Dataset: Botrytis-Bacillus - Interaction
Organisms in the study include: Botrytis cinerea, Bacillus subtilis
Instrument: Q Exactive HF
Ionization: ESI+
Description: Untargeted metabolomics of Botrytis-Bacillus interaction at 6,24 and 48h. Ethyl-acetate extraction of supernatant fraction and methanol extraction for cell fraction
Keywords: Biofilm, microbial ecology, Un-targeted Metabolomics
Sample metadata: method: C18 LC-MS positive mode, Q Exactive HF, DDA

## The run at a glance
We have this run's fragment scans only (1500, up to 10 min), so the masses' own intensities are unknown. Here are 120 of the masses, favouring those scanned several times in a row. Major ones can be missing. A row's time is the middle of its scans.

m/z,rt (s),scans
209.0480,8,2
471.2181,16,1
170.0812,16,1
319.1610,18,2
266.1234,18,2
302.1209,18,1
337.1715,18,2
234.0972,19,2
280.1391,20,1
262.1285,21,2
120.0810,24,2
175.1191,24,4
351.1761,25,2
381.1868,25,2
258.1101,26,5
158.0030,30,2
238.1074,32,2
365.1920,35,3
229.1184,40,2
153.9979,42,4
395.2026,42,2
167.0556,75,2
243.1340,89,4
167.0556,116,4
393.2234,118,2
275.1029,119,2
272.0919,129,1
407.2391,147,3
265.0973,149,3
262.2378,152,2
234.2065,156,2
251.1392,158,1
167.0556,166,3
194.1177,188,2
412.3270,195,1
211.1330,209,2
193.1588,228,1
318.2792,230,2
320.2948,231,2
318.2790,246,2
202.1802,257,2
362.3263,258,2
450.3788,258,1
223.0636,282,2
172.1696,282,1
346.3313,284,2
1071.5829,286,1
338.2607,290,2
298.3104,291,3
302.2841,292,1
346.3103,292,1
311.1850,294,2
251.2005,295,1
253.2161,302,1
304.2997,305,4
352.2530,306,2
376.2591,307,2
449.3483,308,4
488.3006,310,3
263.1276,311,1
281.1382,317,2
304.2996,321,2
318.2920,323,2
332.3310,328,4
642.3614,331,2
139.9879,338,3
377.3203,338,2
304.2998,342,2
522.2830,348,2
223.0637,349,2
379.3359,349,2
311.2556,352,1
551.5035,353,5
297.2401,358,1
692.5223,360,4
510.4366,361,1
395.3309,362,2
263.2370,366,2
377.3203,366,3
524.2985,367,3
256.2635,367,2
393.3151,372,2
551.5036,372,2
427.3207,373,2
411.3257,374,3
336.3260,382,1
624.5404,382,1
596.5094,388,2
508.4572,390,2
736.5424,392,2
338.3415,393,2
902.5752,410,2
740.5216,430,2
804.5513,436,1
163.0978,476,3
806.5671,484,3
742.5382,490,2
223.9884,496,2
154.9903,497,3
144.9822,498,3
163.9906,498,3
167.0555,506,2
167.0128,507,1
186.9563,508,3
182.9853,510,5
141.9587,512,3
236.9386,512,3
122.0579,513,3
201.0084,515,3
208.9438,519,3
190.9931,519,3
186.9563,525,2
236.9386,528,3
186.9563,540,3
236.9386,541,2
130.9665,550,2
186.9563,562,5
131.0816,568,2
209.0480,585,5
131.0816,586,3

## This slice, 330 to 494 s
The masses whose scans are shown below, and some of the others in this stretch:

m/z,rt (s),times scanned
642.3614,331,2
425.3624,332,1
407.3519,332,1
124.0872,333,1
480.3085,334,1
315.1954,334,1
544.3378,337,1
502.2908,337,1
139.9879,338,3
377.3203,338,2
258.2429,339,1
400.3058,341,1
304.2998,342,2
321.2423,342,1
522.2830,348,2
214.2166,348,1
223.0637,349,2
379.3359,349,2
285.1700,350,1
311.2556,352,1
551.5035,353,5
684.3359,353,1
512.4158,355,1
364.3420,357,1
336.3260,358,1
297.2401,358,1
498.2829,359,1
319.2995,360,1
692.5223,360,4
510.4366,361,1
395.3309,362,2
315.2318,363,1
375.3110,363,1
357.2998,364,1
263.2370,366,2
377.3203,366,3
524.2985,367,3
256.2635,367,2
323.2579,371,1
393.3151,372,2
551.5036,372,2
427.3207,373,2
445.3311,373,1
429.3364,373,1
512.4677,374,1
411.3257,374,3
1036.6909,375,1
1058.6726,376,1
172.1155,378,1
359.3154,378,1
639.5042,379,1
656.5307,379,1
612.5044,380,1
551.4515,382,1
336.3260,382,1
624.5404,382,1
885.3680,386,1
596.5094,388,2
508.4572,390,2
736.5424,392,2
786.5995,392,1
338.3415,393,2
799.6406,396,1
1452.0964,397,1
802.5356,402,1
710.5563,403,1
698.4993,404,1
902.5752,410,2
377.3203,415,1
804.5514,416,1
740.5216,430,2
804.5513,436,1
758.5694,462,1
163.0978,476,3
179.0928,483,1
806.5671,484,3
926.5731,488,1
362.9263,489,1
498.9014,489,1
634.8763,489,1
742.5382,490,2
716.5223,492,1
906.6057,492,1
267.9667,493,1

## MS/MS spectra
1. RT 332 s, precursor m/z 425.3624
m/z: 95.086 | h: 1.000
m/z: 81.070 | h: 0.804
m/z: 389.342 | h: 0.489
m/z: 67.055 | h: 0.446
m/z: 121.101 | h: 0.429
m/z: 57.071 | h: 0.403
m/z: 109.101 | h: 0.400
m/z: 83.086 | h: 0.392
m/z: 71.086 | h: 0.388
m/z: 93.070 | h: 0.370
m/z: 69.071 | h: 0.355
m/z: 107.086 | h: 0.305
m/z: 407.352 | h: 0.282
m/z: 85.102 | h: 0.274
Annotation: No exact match. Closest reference: MG 24:1 ([M+H]+ 441.3938), shifted by -16.0313 (-CH4). Formula C26H48O4, [M+H]+. Treat the relationship as a lead only.
Fragment ions:
57.071 C4H9+
67.055 C5H7+
69.071 C5H9+
71.086 C5H11+
81.070 C6H9+
83.086 C6H11+
85.102 C6H13+
93.070 C7H9+
95.086 C7H11+
107.086 C8H11+
109.101 C8H13+
121.101 C9H13+

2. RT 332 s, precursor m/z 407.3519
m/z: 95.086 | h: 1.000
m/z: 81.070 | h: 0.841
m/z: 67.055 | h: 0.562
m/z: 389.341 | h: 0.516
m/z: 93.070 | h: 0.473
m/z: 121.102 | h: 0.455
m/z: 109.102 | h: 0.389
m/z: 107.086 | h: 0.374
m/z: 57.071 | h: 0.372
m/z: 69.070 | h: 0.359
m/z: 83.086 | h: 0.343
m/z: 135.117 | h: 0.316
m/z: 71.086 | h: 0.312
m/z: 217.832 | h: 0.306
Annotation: Appears at about the same time as scan 1, and the two masses fit one molecule, C26H48O4, as [M+H]+ there and [M+H-H2O]+ here. That would make the ion C26H47O3+.
Fragment ions:
57.071 C4H9+
67.055 C5H7+
69.070 C5H9+
71.086 C5H11+
81.070 C6H9+
83.086 C6H11+
93.070 C7H9+
95.086 C7H11+
107.086 C8H11+
109.102 C8H13+
121.102 C9H13+
135.117 C10H15+

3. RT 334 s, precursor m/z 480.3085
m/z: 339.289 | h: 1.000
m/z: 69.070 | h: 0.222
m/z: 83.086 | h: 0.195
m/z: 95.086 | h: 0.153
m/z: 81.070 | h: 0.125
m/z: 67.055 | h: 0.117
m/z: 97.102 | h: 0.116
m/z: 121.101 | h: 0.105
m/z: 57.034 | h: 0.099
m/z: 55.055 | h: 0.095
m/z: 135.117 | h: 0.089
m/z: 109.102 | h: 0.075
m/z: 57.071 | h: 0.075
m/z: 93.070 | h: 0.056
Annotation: [M+H]+ of LPE 18:1, C23H46NO7P (rule-based lipid annotation).
Fragment ions:
55.055 C4H7+
57.034 C3H5O+
57.071 C4H9+
67.055 C5H7+
69.070 C5H9+
81.070 C6H9+
83.086 C6H11+
93.070 C7H9+
95.086 C7H11+
97.102 C7H13+
109.102 C8H13+
121.101 C9H13+
135.117 C10H15+

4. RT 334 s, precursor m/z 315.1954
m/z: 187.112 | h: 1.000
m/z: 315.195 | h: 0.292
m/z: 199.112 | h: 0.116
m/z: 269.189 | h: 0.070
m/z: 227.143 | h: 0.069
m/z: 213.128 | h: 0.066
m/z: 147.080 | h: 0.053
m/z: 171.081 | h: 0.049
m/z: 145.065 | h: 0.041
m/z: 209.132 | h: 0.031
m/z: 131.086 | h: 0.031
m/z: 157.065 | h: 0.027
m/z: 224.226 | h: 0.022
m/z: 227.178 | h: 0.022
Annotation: Tentatively CC(C)c1ccc2c(c1)C(=O)CC1C(C)(C(=O)O)CCCC21C (C20H26O3, [M+H]+). (p = 0.68). Likely class: Prenol lipids.
Candidates for C20H26O3 [M+H]+, with the chance of each:
CC(C)c1ccc2c(c1)C(=O)CC1C(C)(C(=O)O)CCCC21C: 0.68
CC(C)c1ccc2c(c1)C(=O)CC1C(C)(C)CCCC21C(=O)O: 0.06
CC(C)c1ccc2c(c1)C(=O)CC1C(C)(OC=O)CCCC21C: 0.05
CC(C)c1ccc2c(c1)CC(=O)C1C(C)(C(=O)O)CCCC21C: 0.04
CC(C)c1ccc2c(c1)C(=O)CC1(C)C(C(=O)O)CCCC21C: 0.04
not listed: 0.13
Fragment ions:
145.065 C10H9O+
147.080 C10H11O+
171.081 C12H11O+
187.112 C13H15O+
199.112 C14H15O+
213.128 C15H17O+
227.143 C16H19O+ (C4H8O2 lost)
315.195 precursor

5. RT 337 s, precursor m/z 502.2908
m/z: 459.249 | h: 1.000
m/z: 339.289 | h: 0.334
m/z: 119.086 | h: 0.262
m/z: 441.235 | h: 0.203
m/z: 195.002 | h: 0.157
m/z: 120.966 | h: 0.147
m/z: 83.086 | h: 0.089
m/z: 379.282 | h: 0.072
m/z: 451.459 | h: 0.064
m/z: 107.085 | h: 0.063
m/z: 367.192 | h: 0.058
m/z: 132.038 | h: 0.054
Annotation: Elutes with scan 3, and the two masses fit one molecule, C23H46NO7P, as [M+H]+ there and [M+Na]+ here. That would make the ion C23H46NNaO7P+.
Fragment ions:
83.086 C6H11+
107.085 C8H11+
119.086 C9H11+
459.249 C21H41NaO7P+ (C2H5N lost)

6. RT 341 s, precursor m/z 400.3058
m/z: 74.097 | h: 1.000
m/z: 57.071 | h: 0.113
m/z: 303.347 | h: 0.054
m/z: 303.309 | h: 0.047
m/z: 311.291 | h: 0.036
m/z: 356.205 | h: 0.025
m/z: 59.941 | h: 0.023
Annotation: Ion formula C22H42NO5+; adduct and structure open. (p = 0.96).
Fragment ions:
57.071 C4H9+
74.097 C4H12N+

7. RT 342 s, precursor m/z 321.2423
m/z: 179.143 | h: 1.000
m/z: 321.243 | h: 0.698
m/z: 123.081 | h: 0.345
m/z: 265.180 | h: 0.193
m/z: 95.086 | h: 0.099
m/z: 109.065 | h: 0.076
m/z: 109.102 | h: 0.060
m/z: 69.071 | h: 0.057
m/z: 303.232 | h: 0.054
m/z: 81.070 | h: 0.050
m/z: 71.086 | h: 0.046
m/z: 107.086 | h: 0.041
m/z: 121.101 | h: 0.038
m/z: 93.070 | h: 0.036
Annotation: A weak lead: FA 20:4;O, C20H32O3, [M+H]+. (p = 0.52).
Fragment ions:
69.071 C5H9+
71.086 C5H11+
81.070 C6H9+
95.086 C7H11+
107.086 C8H11+
109.065 C7H9O+
109.102 C8H13+
123.081 C8H11O+
179.143 C12H19O+
265.180 C16H25O3+ (C4H8 lost)
303.232 C20H31O2+ (H2O lost)
321.243 precursor

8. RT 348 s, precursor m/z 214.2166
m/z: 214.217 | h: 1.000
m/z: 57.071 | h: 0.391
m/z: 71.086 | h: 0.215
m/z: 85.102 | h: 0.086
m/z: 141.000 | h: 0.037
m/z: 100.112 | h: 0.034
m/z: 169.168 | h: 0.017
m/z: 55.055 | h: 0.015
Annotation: Ion formula C13H28NO+; adduct and structure open. (p = 1.00).
Fragment ions:
57.071 C4H9+
71.086 C5H11+
85.102 C6H13+
100.112 C6H14N+
214.217 precursor

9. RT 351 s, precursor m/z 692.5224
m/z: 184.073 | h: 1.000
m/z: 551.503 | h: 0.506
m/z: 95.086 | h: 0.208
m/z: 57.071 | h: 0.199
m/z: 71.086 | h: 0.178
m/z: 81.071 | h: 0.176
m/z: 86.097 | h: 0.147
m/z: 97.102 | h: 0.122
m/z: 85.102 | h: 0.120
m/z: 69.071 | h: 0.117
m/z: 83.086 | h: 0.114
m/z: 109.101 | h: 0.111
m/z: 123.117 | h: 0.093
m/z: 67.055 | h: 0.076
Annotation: Ion formula C37H75NO8P+; adduct and structure open. (p = 0.95). Likely class: Glycerophospholipids. A better scan would help confirm this.
Fragment ions:
57.071 C4H9+
67.055 C5H7+
69.071 C5H9+
71.086 C5H11+
81.071 C6H9+
83.086 C6H11+
85.102 C6H13+
86.097 C5H12N+
95.086 C7H11+
97.102 C7H13+
109.101 C8H13+
123.117 C9H15+
184.073 C5H15NO4P+

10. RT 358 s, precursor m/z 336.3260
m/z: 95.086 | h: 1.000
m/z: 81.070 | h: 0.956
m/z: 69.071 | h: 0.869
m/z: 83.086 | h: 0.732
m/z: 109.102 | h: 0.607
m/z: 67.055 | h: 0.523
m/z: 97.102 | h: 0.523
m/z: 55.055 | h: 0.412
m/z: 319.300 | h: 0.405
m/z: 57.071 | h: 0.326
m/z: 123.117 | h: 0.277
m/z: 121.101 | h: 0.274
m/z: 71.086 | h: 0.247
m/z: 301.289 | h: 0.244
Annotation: A weak lead: FA 22:2 amide, C22H41NO, [M+H]+. (p = 0.61).
Fragment ions:
55.055 C4H7+
57.071 C4H9+
67.055 C5H7+
69.071 C5H9+
71.086 C5H11+
81.070 C6H9+
83.086 C6H11+
95.086 C7H11+
97.102 C7H13+
109.102 C8H13+
121.101 C9H13+
123.117 C9H15+
301.289 C22H37+ (H2O + NH3 lost)
319.300 C22H39O+ (NH3 lost)

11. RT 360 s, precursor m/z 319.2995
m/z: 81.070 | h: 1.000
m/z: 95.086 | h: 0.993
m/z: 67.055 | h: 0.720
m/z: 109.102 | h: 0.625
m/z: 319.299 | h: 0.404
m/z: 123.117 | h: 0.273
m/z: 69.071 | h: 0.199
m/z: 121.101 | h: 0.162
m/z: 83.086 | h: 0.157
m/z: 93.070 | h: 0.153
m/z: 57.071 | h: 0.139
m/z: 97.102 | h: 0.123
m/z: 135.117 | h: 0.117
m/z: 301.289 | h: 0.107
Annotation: Elutes with scan 10, and the two masses fit one molecule, C22H41NO, as [M+H]+ there and [M+H-NH3]+ here. That would make the ion C22H39O+.
Fragment ions:
57.071 C4H9+
67.055 C5H7+
69.071 C5H9+
81.070 C6H9+
83.086 C6H11+
93.070 C7H9+
95.086 C7H11+
97.102 C7H13+
109.102 C8H13+
121.101 C9H13+
123.117 C9H15+
135.117 C10H15+
319.299 precursor

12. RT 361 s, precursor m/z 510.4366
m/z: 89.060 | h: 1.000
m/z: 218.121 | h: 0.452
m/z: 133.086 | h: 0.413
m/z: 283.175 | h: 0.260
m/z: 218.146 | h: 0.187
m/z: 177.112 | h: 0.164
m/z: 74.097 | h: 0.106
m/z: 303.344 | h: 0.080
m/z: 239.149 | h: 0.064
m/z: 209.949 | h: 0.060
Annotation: Likely formula C27H56O7 ([M+NH4]+, ion C27H60NO7+). (p = 0.91).
Candidates for C27H56O7 [M+NH4]+, with the chance of each:
CCCCCCCCCCCCCCCOCCOCCOCCOCCOCCOCCO: 0.36
CCCCCCCCCCCCCC(C)OCCOCCOCCOCCOCCOCCO (in silico): 0.07
not listed: 0.57
Fragment ions:
239.149 C10H23O6+

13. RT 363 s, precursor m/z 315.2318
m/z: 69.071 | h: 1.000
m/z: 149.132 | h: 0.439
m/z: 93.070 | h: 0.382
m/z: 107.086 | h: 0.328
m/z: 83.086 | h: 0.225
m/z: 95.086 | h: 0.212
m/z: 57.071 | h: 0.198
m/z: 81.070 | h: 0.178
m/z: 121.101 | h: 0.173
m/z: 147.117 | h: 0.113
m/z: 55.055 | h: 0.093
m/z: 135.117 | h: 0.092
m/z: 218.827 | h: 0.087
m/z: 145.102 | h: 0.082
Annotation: Ion formula C21H31O2+; adduct and structure open. (p = 1.00).
Fragment ions:
55.055 C4H7+
57.071 C4H9+
69.071 C5H9+
81.070 C6H9+
83.086 C6H11+
93.070 C7H9+
95.086 C7H11+
107.086 C8H11+
121.101 C9H13+
135.117 C10H15+
145.102 C11H13+
147.117 C11H15+
149.132 C11H17+

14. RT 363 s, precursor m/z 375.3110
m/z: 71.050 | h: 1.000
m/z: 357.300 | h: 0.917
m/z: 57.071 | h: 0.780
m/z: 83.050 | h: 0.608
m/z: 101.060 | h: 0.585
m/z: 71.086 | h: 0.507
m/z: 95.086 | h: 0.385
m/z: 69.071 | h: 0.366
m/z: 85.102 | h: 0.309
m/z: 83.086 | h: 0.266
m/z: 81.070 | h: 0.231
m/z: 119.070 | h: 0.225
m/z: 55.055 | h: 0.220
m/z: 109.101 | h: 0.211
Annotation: Likely formula C21H42O5 ([M+H]+, ion C21H43O5+). (p = 0.93). Likely class: Fatty Acyls.
Candidates for C21H42O5 [M+H]+, with the chance of each:
[3-hydroxy-2,2-bis(hydroxymethyl)propyl] hexadecanoate, CCCCCCCCCCCCCCCC(=O)OCC(CO)(CO)CO: 0.35
not listed: 0.65
Fragment ions:
55.055 C4H7+
57.071 C4H9+
69.071 C5H9+
71.050 C4H7O+
71.086 C5H11+
81.070 C6H9+
83.050 C5H7O+
83.086 C6H11+
85.102 C6H13+
95.086 C7H11+
101.060 C5H9O2+
109.101 C8H13+
119.070 C5H11O3+

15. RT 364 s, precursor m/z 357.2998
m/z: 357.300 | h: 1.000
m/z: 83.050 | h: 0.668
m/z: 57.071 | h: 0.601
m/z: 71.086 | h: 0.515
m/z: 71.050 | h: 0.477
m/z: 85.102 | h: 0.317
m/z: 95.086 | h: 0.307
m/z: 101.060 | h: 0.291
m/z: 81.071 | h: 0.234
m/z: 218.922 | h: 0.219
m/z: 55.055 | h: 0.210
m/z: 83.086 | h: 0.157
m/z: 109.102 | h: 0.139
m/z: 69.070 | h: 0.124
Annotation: Appears at about the same time as scan 14, and the two masses fit one molecule, C21H42O5, as [M+H]+ there and [M+H-H2O]+ here. So this ion is probably C21H41O4+.
Fragment ions:
55.055 C4H7+
57.071 C4H9+
69.070 C5H9+
71.050 C4H7O+
71.086 C5H11+
81.071 C6H9+
83.050 C5H7O+
83.086 C6H11+
85.102 C6H13+
95.086 C7H11+
101.060 C5H9O2+
109.102 C8H13+
357.300 precursor

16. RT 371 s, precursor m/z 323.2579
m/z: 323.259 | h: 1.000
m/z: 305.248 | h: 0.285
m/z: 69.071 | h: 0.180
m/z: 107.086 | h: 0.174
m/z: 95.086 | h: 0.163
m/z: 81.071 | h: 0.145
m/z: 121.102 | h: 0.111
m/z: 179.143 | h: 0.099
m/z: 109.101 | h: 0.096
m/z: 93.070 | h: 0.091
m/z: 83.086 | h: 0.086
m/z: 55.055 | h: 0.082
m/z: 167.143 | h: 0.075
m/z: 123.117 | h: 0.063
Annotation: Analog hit: FA 18:3;O2 | [M+H-H2O]+ | delta +30.0470 | +C2H6. That gives C20H35O3+. Treat the relationship as a lead only.
Fragment ions:
55.055 C4H7+
69.071 C5H9+
81.071 C6H9+
83.086 C6H11+
93.070 C7H9+
95.086 C7H11+
107.086 C8H11+
109.101 C8H13+
121.102 C9H13+
123.117 C9H15+
167.143 C11H19O+
179.143 C12H19O+
305.248 C20H33O2+ (H2O lost)
323.259 precursor

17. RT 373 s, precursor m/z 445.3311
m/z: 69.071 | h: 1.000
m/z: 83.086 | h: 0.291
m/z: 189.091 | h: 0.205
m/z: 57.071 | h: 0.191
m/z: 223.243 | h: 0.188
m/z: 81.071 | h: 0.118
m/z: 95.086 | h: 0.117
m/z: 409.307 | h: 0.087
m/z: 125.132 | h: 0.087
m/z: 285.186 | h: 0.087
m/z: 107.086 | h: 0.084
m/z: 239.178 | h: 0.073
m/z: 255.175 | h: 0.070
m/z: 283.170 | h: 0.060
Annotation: Ion formula C28H45O4+; adduct and structure open. (p = 0.97).
Fragment ions:
57.071 C4H9+
69.071 C5H9+
81.071 C6H9+
83.086 C6H11+
95.086 C7H11+
107.086 C8H11+
125.132 C9H17+
189.091 C12H13O2+
223.243 C16H31+
255.175 C18H23O+
285.186 C19H25O2+

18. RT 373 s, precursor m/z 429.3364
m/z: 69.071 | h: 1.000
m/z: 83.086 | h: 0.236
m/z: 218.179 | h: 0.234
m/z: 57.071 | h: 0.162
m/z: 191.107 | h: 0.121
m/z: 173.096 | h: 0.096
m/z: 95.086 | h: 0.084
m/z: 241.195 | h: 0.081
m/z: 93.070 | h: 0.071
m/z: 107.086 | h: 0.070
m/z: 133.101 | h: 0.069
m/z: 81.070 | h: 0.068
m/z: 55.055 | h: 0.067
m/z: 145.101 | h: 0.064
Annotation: Tentatively Ergosterol peroxide, CC(C)C(C)C=CC(C)C1CCC2C1(C)CCC1C23C=CC2(CC(O)CCC12C)OO3 (C28H44O3, [M+H]+). (p = 0.68). Likely class: Steroids and steroid derivatives.
Candidates for C28H44O3 [M+H]+, with the chance of each:
Ergosterol peroxide, CC(C)C(C)C=CC(C)C1CCC2C1(C)CCC1C23C=CC2(CC(O)CCC12C)OO3: 0.68
3beta,5alpha-dihydroxyergosta-7,22-dien-6-one, CC(C)C(C)C=CC(C)C1CCC2C3=CC(=O)C4(O)CC(O)CCC4(C)C3CCC21C: 0.08
CC(C)C(C)C=CC(C)C1CCC2C3C4=CC5(CC(O)CCC5(C)C3CCC12C)OO4: 0.06
CC1=C(C2C=C3C(CCC4(C)C3CCC4C(C)C=CC(C)C(C)C)OO2)CC(O)CC1: 0.04
not listed: 0.14
Fragment ions:
55.055 C4H7+
57.071 C4H9+
69.071 C5H9+
81.070 C6H9+
83.086 C6H11+
93.070 C7H9+
95.086 C7H11+
107.086 C8H11+
133.101 C10H13+
145.101 C11H13+
191.107 C12H15O2+

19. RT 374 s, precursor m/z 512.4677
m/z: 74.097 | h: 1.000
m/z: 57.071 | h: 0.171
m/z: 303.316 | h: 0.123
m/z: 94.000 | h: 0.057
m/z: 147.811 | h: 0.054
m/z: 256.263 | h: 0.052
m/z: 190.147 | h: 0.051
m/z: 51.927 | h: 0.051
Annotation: Ion formula C31H62NO4+; adduct and structure open. (p = 0.98).
Fragment ions:
57.071 C4H9+
74.097 C4H12N+

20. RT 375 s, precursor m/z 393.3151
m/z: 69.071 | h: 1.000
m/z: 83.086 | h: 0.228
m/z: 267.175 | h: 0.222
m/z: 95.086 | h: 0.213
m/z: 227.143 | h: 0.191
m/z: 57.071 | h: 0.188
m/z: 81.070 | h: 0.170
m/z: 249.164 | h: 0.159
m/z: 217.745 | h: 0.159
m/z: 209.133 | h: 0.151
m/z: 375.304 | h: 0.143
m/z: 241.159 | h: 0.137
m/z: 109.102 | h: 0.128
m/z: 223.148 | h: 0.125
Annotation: Elutes with scan 18, and together they fit one molecule, C28H44O3, as [M+H]+ there and [M+H-2H2O]+ here. The ion is then C28H41O+.
Fragment ions:
57.071 C4H9+
69.071 C5H9+
81.070 C6H9+
83.086 C6H11+
95.086 C7H11+
109.102 C8H13+
209.133 C16H17+
223.148 C17H19+
241.159 C17H21O+
249.164 C19H21+
267.175 C19H23O+

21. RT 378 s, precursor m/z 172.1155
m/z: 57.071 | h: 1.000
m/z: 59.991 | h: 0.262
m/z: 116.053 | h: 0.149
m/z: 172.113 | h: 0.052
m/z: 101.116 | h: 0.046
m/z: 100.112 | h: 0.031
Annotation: Likely formula C9H17NS ([M+H]+, ion C9H18NS+). (p = 0.97). Likely class: Isothiocyanates.
Candidates for C9H17NS [M+H]+, with the chance of each:
2-isothiocyanato-2,4,4-trimethylpentane, CC(C)(C)CC(C)(C)N=C=S: 0.11
CC(C)CCCCCN=C=S (in silico): 0.05
1-isothiocyanato-2,4,4-trimethylpentane, CC(CN=C=S)CC(C)(C)C: 0.05
not listed: 0.79
Fragment ions:
57.071 C4H9+
59.991 CH2NS+
116.053 C5H10NS+ (C4H8 lost)

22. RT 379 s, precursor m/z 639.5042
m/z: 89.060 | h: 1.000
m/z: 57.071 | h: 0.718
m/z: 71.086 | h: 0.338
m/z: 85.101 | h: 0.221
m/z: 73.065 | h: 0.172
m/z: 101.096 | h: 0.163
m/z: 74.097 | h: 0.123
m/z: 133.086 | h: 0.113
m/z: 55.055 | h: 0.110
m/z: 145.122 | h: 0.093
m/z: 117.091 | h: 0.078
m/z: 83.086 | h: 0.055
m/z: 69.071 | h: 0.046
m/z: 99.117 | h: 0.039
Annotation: Likely formula C34H70O10 ([M+H]+, ion C34H71O10+). (p = 0.92). Likely class: Organooxygen compounds.
Candidates for C34H70O10 [M+H]+, with the chance of each:
CCCCCCCCCCCCCCCCOCCOCCOCCOCCOCCOCCOCCOCCOCCO: 0.53
not listed: 0.47
Fragment ions:
55.055 C4H7+
57.071 C4H9+
69.071 C5H9+
71.086 C5H11+
73.065 C4H9O+
83.086 C6H11+
85.101 C6H13+
101.096 C6H13O+
117.091 C6H13O2+
145.122 C8H17O2+

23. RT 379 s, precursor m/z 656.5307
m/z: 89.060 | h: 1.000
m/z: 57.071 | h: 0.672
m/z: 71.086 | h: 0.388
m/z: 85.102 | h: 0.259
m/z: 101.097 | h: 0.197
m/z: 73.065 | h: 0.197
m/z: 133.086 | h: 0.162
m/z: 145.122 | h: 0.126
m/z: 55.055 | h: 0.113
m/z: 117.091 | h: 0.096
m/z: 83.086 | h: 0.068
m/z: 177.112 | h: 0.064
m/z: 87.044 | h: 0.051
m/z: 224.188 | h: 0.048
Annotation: Elutes with scan 22, and the two masses fit one molecule, C34H70O10, as [M+H]+ there and [M+NH4]+ here. [M+NH4]+ of C34H70O10; probably CCCCCCCCCCCCCCCCOCCOCCOCCOCCOCCOCCOCCOCCOCCO or a near isomer. (p = 0.70). Likely class: Organooxygen compounds.
Fragment ions:
55.055 C4H7+
57.071 C4H9+
71.086 C5H11+
73.065 C4H9O+
83.086 C6H11+
85.102 C6H13+
87.044 C4H7O2+
101.097 C6H13O+
117.091 C6H13O2+
145.122 C8H17O2+

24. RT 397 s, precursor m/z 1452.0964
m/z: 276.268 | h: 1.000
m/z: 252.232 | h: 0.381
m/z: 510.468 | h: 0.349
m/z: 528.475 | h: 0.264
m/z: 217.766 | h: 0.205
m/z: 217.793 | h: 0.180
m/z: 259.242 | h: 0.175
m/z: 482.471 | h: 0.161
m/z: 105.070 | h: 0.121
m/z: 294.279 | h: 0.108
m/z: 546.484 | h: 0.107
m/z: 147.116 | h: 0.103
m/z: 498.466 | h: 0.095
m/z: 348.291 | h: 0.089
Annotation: Small ions: 105.070 C8H9+.

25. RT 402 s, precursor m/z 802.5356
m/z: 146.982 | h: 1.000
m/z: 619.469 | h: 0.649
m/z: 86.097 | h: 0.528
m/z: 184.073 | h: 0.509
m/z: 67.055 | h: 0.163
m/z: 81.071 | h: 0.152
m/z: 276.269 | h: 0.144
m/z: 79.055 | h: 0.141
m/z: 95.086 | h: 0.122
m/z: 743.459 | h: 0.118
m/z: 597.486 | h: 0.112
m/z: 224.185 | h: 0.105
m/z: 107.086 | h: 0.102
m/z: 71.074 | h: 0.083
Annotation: Probably PC 36:5, C44H78NO8P, as [M+Na]+. (p = 0.90).
Fragment ions:
67.055 C5H7+
79.055 C6H7+
81.071 C6H9+
86.097 C5H12N+
95.086 C7H11+
107.086 C8H11+
146.982 C2H5NaO4P+
276.269 C19H34N+
619.469 C32H69NaO7P+

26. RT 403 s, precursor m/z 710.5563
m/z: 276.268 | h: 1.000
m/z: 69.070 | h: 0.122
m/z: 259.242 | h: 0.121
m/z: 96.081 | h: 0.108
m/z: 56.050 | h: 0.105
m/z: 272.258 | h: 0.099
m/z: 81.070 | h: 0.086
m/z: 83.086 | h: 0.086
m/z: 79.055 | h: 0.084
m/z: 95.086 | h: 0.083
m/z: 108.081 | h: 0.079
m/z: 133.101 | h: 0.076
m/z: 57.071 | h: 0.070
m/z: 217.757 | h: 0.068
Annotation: Ion formula C41H76NO8+; adduct and structure open.

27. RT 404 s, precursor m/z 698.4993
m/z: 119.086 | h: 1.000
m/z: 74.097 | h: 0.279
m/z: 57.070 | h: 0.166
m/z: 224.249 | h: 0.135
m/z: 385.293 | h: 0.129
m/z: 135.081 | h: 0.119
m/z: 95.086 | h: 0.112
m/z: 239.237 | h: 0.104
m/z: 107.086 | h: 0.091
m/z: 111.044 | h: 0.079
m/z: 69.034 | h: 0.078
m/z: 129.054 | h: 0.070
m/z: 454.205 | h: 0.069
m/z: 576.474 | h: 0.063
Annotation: Small ions: 135.081 C9H11O+, 119.086 C9H11+, 111.044 C6H7O2+, 107.086 C8H11+, 95.086 C7H11+, 74.097 C4H12N+, 69.034 C4H5O+, 57.070 C4H9+.

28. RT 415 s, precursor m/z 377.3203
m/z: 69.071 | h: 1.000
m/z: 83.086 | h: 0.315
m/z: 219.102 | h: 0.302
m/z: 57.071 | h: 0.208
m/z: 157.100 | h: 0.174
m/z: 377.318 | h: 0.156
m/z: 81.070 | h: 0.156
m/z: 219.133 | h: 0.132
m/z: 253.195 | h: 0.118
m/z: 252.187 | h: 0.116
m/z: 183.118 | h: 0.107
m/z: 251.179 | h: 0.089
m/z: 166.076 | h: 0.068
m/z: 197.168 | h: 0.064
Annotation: Likely formula C28H44O2 ([M+H-2H2O]+, ion C28H41+). (p = 0.78). Likely class: Steroids and steroid derivatives.
Candidates for C28H44O2 [M+H-2H2O]+, with the chance of each:
5,6-Epoxyergosterol, CC(C)C(C)C=CC(C)C1CCC2C3=CC4OC45CC(O)CCC5(C)C3CCC21C: 0.19
CC(C)C(C)C=CC(C)C1CCC2C3=CCC4(O)CC(O)CCC4(C)C3=CCC21C (in silico): 0.04
CC(C)C(C)C=CC(C)C1CCC2C3=CC(O)C4=CC(O)CCC4(C)C3CCC21C (in silico): 0.04
not listed: 0.73
Fragment ions:
57.071 C4H9+
69.071 C5H9+
81.070 C6H9+
83.086 C6H11+
183.118 C14H15+
253.195 C19H25+
377.318 precursor

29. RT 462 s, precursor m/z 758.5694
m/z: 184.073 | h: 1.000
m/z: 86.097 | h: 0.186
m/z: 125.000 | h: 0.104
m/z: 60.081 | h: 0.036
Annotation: [M+H]+ of PC 34:2, C42H80NO8P. (p = 0.99).
Fragment ions:
86.097 C5H12N+
125.000 C2H6O4P+
184.073 C5H15NO4P+

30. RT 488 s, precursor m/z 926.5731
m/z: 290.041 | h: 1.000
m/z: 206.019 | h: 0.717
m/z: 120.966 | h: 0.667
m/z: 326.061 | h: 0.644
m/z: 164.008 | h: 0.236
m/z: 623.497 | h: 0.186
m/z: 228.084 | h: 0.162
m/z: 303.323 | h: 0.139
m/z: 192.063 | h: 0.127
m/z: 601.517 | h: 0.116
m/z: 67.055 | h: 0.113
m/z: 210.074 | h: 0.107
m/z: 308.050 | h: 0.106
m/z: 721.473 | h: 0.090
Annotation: Likely formula C47H86NO13P ([M+Na]+, ion C47H86NNaO13P+). (p = 0.90). Likely class: Glycerophospholipids.
Fragment ions:
67.055 C5H7+
164.008 C2H8NNaO4P+
192.063 C8H11NNaO3+
206.019 C4H10NNaO5P+
210.074 C8H13NNaO4+
228.084 C8H15NNaO5+
290.041 C8H14NNaO7P+
601.517 C37H70NaO4+

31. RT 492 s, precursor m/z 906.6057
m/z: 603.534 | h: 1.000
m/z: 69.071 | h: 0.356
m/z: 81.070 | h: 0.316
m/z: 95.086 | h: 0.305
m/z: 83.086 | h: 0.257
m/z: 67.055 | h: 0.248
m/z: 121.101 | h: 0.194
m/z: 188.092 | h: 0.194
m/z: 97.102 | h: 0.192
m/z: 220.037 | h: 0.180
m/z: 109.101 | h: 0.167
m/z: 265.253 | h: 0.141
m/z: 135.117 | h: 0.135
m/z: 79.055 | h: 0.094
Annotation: Ion formula C47H89NO13P+; adduct and structure open. (p = 1.00). Likely class: Glycerophospholipids.
Fragment ions:
67.055 C5H7+
69.071 C5H9+
79.055 C6H7+
81.070 C6H9+
83.086 C6H11+
95.086 C7H11+
97.102 C7H13+
109.101 C8H13+
121.101 C9H13+
135.117 C10H15+
188.092 C8H14NO4+
220.037 C7H11NO5P+
265.253 C18H33O+

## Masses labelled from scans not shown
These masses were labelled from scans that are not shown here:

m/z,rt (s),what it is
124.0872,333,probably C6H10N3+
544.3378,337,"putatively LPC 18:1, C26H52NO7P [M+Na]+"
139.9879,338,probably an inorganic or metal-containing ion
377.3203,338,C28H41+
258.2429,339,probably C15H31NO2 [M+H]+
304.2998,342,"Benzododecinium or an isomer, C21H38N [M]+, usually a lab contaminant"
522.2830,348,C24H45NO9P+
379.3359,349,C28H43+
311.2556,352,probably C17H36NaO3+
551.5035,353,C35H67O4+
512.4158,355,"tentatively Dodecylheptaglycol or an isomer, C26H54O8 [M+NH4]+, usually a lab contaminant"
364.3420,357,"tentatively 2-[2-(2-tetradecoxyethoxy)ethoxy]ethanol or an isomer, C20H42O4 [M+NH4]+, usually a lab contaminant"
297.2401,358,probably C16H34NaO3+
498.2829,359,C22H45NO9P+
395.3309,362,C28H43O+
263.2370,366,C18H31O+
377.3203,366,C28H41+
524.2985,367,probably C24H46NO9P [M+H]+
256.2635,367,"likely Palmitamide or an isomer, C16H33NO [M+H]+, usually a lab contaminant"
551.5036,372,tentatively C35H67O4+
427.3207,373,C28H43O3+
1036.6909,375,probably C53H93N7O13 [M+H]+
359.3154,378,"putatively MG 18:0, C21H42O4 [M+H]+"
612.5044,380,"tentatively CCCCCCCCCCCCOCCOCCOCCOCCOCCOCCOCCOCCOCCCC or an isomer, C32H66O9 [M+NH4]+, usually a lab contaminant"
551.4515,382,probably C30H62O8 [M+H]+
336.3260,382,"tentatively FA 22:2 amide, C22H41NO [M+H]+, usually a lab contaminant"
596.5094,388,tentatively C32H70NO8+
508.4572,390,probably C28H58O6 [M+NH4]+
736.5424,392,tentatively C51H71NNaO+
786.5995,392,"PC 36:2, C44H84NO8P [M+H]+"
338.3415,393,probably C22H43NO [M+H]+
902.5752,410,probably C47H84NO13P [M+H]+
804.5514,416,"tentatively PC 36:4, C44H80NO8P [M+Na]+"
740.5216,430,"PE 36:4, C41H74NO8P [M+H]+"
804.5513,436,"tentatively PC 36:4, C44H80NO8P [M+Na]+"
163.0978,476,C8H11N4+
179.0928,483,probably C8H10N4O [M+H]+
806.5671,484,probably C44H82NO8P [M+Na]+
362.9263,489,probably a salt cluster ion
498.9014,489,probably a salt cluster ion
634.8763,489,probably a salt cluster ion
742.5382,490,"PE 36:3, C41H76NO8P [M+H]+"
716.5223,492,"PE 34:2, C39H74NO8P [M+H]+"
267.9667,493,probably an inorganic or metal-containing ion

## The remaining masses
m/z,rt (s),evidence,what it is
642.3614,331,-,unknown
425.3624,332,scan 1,probably C26H48O4 [M+H]+
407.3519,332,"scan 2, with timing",probably [M+H-H2O]+ of the molecule that gives 425.3624 (C26H48O4)
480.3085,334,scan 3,"LPE 18:1, C23H46NO7P [M+H]+"
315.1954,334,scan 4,"tentatively CC(C)c1ccc2c(c1)C(=O)CC1C(C)(C(=O)O)CCCC21C, C20H26O3 [M+H]+"
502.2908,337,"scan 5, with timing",probably [M+Na]+ of the molecule that gives 480.3085 (LPE 18:1)
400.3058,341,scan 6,C22H42NO5+
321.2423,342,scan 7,"tentatively FA 20:4;O, C20H32O3 [M+H]+"
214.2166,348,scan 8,C13H28NO+
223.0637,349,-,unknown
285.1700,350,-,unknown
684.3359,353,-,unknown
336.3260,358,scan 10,"tentatively FA 22:2 amide, C22H41NO [M+H]+, usually a lab contaminant"
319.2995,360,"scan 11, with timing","probably [M+H-NH3]+ of the molecule that gives 336.3260 (tentatively FA 22:2 amide), usually a lab contaminant"
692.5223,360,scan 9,probably C37H75NO8P+
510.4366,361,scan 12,probably C27H56O7 [M+NH4]+
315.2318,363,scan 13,C21H31O2+
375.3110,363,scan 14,probably C21H42O5 [M+H]+
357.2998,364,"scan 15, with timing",probably [M+H-H2O]+ of the molecule that gives 375.3110 (C21H42O5)
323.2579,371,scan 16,C20H35O3+
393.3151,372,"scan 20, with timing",probably [M+H-2H2O]+ of the molecule that gives 429.3364 (tentatively Ergosterol peroxide)
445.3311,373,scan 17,C28H45O4+
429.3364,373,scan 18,"tentatively Ergosterol peroxide, C28H44O3 [M+H]+"
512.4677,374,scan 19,C31H62NO4+
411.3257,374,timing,probably [M+H-H2O]+ of the molecule that gives 429.3364 (tentatively Ergosterol peroxide)
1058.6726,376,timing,probably [M+Na]+ of the molecule that gives 1036.6909 (C53H93N7O13)
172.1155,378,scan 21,probably C9H17NS [M+H]+
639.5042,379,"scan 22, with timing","probably [M+H]+ of the molecule that gives 656.5307 (likely CCCCCCCCCCCCCCCCOCCOCCOCCOCCOCCOCCOCCOCCOCCO or an isomer), usually a lab contaminant"
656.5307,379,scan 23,"likely CCCCCCCCCCCCCCCCOCCOCCOCCOCCOCCOCCOCCOCCOCCO or an isomer, C34H70O10 [M+NH4]+, usually a lab contaminant"
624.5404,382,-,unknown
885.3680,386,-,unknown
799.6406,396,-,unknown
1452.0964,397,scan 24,unknown
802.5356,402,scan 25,"likely PC 36:5, C44H78NO8P [M+Na]+"
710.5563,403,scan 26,probably C41H76NO8+
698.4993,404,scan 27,unknown
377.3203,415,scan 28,probably C28H44O2 [M+H-2H2O]+
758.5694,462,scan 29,"PC 34:2, C42H80NO8P [M+H]+"
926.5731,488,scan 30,probably C47H86NO13P [M+Na]+
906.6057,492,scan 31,C47H89NO13P+

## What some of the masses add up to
- At 332 s, 2 masses probably come from one molecule, C26H48O4: 425.3624 [M+H]+ and 407.3519 [M+H-H2O]+.
- At 334 s, 2 masses probably come from one molecule, LPE 18:1 (C23H46NO7P): 480.3085 [M+H]+ and 502.2908 [M+Na]+.
- At 358 s, 2 masses probably come from one molecule, tentatively FA 22:2 amide (C22H41NO), usually a lab contaminant: 336.3260 [M+H]+ and 319.2995 [M+H-NH3]+.
- At 363 s, 2 masses probably come from one molecule, C21H42O5: 375.3110 [M+H]+ and 357.2998 [M+H-H2O]+.
- At 373 s, 3 masses probably come from one molecule, tentatively Ergosterol peroxide (C28H44O3): 429.3364 [M+H]+, 411.3257 [M+H-H2O]+ and 393.3151 [M+H-2H2O]+.
- At 375 s, 2 masses probably come from one molecule, C53H93N7O13: 1036.6909 [M+H]+ and 1058.6726 [M+Na]+.
- At 379 s, 2 masses probably come from one molecule, likely CCCCCCCCCCCCCCCCOCCOCCOCCOCCOCCOCCOCCOCCOCCO or an isomer (C34H70O10), usually a lab contaminant: 656.5307 [M+NH4]+ and 639.5042 [M+H]+.